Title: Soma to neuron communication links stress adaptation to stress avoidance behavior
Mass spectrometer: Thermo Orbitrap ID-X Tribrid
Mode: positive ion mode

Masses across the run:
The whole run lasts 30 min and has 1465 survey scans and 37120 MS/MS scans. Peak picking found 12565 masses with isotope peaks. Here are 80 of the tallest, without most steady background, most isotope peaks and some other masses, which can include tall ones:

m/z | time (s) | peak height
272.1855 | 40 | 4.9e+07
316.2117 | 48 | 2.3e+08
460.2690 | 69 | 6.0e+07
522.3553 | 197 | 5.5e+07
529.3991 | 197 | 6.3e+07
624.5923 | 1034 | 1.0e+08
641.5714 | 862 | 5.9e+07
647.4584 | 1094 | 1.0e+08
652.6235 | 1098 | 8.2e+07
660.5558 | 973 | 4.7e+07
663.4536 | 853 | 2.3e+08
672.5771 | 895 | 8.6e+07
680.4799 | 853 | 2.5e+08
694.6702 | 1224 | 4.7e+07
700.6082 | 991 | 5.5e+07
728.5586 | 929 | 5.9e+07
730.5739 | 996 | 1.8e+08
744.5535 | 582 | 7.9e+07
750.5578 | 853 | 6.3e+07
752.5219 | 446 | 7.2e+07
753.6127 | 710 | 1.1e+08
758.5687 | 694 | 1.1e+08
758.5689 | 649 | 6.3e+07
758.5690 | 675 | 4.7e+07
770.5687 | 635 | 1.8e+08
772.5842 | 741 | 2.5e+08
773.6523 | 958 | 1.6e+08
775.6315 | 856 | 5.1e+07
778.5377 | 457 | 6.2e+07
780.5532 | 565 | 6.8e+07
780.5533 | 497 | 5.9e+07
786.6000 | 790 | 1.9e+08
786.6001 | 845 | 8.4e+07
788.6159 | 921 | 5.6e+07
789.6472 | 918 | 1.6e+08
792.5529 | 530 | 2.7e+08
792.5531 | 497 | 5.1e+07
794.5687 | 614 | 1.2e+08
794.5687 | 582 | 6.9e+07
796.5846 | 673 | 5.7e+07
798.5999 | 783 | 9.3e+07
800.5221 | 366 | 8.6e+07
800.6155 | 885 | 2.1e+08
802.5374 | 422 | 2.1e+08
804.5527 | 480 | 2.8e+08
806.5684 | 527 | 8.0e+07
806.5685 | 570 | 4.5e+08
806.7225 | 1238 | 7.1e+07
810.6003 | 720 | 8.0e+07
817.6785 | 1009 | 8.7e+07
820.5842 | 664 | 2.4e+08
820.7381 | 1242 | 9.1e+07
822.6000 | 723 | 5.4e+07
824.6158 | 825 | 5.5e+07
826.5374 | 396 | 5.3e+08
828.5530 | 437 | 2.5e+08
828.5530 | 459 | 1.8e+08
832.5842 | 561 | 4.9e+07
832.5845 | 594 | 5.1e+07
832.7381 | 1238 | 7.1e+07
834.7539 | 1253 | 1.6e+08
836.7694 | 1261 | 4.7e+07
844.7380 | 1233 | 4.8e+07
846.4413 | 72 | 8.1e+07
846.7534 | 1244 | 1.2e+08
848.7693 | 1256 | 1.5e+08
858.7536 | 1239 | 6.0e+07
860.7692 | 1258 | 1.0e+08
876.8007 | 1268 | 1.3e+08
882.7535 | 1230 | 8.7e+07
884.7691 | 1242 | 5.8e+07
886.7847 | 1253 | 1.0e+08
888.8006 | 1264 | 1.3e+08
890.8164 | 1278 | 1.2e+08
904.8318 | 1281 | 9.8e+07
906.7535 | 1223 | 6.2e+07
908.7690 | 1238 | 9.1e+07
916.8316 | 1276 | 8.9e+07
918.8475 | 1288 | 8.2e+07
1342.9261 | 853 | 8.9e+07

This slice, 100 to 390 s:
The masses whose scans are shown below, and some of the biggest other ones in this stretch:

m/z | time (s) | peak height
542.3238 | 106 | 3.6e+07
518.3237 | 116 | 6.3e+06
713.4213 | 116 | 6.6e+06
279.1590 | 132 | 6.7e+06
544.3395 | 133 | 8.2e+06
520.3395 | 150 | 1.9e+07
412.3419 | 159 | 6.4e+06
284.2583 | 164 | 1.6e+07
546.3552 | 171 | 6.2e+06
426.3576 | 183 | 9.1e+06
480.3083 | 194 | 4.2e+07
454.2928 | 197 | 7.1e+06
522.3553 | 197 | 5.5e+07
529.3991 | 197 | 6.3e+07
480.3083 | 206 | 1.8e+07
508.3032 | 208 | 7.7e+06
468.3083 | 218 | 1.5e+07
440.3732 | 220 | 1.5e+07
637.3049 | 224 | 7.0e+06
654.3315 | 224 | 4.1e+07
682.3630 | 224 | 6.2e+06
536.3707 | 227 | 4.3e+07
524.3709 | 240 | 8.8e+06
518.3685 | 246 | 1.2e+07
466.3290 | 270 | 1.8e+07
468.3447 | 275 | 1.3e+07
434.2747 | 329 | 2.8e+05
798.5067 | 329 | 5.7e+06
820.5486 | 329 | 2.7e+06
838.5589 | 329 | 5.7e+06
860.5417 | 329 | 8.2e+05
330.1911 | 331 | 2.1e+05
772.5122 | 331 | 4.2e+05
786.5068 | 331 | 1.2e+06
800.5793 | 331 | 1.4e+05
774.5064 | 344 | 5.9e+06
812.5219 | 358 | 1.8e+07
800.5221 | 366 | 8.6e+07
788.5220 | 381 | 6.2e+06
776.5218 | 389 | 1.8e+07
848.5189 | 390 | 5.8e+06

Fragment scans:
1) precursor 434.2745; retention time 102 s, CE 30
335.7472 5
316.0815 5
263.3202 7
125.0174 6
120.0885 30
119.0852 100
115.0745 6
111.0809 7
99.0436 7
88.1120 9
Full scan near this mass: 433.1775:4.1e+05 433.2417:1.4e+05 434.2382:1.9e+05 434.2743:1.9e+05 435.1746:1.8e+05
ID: Fragments with one fitting formula: 119.0852 C9H11+, 99.0436 C5H7O2+, 88.1120 C5H14N+. The spectrum may be mixed.

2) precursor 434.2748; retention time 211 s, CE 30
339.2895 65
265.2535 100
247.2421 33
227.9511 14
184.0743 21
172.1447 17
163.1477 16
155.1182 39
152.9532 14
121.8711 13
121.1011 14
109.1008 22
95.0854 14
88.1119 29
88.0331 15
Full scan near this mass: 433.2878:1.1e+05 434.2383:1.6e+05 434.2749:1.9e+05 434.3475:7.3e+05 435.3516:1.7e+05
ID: Fragments with one fitting formula: 163.1477 C12H19+, 121.1011 C9H13+, 109.1008 C8H13+, 95.0854 C7H11+, 88.1119 C5H14N+. The spectrum may be mixed.

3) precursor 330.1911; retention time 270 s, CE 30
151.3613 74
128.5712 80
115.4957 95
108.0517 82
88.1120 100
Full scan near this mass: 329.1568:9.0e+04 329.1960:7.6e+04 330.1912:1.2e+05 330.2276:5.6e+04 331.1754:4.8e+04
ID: Tentative composition C16H28NO6+. A better scan would help confirm this. Much of the strong signal is not assigned to this ion. The spectrum may be mixed.

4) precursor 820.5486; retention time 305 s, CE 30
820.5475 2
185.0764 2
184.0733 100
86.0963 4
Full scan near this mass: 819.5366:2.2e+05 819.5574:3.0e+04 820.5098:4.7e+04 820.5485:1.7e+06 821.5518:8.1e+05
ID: Probably PC 38:7;O, C46H78NO9P, as [M+H]+. (p = 0.89)

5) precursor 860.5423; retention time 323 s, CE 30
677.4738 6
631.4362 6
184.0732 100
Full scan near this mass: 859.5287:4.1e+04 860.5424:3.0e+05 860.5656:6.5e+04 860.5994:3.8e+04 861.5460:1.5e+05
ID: Tentative composition C48H79NO10P+. A better scan would help confirm this. (p = 0.71)

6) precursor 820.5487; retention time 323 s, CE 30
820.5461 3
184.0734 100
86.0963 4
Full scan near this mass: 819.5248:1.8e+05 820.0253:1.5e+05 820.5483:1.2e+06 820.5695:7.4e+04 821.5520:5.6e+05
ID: Probably PC 38:7;O, C46H78NO9P, as [M+H]+. (p = 0.89)

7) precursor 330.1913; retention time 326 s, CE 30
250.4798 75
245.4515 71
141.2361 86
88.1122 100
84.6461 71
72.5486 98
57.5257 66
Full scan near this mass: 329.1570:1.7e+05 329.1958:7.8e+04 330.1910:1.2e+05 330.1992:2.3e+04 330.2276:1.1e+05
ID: Tentative composition C16H28NO6+. A better scan would help confirm this. Much of the strong signal is not assigned to this ion. The spectrum may be mixed.

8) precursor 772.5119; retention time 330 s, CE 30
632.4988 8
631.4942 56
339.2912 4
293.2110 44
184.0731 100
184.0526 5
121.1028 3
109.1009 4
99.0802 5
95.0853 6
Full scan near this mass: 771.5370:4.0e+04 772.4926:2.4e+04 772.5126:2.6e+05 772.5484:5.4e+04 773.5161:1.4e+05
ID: Ion formula C41H75NO10P+; adduct and structure open. (p = 0.99) Likely class: Glycerophospholipids.

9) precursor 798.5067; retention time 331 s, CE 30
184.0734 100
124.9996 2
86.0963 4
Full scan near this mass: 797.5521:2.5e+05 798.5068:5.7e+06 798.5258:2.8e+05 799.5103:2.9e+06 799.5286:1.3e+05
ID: Tentative composition C46H73NO8P+. (p = 0.61)

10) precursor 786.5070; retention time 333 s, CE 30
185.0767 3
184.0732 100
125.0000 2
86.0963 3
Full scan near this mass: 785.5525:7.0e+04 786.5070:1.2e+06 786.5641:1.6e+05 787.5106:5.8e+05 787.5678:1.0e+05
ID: Tentative composition C45H73NO8P+. (p = 0.72)

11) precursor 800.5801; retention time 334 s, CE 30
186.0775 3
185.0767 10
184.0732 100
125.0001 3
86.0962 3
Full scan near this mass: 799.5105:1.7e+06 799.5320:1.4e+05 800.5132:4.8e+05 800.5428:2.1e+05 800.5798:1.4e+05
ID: Tentative composition C44H83NO9P+. (p = 0.88) Likely class: Glycerophospholipids. The spectrum may be mixed.

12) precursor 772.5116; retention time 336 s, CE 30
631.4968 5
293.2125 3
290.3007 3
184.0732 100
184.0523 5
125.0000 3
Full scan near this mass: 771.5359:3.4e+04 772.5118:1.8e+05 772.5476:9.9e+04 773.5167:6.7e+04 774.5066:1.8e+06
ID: Ion formula C41H75NO10P+; adduct and structure open. (p = 0.99) Likely class: Glycerophospholipids.

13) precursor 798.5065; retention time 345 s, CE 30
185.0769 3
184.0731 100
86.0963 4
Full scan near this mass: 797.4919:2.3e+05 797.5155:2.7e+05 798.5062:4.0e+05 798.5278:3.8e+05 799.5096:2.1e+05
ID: Tentative composition C46H73NO8P+. (p = 0.61) The spectrum may be mixed.

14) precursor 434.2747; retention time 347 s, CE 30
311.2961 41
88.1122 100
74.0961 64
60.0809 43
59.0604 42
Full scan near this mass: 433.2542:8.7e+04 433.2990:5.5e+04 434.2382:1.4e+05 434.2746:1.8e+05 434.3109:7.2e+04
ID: Tentative composition C21H40NO8+. A better scan would help confirm this. (p = 0.83) The spectrum may be mixed.

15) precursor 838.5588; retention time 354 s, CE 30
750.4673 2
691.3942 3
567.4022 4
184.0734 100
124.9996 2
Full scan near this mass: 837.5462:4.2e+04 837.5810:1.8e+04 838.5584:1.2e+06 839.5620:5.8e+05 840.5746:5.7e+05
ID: [M+H]+ of C46H80NO10P; a weak lead is CCCCCCCCC=CCC=CC=CC(O)CCCC(=O)OCC(COP(=O)([O-])OCC[N+](C)(C)C)OC(=O)CCCCCCCCc1oc(CCC)c(C)c1C or something close to it. (p = 0.51) Likely class: Glycerophospholipids.

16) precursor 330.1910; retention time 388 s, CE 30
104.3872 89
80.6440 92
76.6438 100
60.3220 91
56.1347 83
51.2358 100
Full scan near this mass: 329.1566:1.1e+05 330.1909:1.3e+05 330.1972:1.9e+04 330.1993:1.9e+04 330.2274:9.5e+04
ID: Tentative composition C16H28NO6+. A better scan would help confirm this. Much of the strong signal is not assigned to this ion. The spectrum may be mixed.

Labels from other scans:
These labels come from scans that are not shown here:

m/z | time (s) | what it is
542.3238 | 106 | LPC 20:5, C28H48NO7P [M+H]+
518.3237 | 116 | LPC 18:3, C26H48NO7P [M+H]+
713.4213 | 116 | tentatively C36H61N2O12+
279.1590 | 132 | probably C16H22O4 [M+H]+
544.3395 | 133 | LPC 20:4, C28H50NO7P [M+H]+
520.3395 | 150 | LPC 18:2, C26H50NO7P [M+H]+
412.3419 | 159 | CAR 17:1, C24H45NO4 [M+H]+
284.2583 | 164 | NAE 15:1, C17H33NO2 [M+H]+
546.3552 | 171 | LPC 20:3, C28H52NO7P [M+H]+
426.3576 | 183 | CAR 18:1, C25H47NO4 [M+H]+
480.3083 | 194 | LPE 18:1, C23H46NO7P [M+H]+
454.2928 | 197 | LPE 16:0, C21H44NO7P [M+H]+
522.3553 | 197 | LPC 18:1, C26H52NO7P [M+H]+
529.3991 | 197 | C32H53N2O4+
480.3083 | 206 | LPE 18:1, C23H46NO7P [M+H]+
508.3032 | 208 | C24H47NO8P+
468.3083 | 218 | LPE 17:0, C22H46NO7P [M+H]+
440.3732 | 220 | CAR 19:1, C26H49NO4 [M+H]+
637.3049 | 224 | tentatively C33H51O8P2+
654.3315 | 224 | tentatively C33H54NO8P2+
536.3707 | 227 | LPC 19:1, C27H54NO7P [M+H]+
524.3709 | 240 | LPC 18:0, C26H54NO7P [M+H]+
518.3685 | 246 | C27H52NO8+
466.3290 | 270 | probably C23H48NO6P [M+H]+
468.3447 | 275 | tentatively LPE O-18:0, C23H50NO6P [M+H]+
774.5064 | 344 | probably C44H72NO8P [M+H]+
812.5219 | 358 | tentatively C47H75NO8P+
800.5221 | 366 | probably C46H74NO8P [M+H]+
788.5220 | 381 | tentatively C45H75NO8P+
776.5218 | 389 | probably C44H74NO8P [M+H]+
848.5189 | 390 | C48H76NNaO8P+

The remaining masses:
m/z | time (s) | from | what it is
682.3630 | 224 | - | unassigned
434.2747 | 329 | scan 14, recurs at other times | tentatively C21H40NO8+ (the spectrum may be mixed) (perhaps background, or a peak's tail)
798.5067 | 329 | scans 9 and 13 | tentatively C46H73NO8P+
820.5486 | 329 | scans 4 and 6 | likely PC 38:7;O, C46H78NO9P [M+H]+
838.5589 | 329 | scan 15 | tentatively CCCCCCCCC=CCC=CC=CC(O)CCCC(=O)OCC(COP(=O)([O-])OCC[N+](C)(C)C)OC(=O)CCCCCCCCc1oc(CCC)c(C)c1C or an isomer, C46H80NO10P [M+H]+
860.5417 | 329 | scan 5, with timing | tentatively C48H79NO10P+, though it may just be [M+Na]+ of the molecule that gives 838.5589 (C46H80NO10P)
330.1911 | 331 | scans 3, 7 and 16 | tentatively C16H28NO6+ (the spectrum may be mixed)
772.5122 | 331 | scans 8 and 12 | C41H75NO10P+
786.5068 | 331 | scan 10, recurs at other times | tentatively C45H73NO8P+ (perhaps background, or a peak's tail)
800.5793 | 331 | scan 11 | tentatively C44H83NO9P+ (the spectrum may be mixed)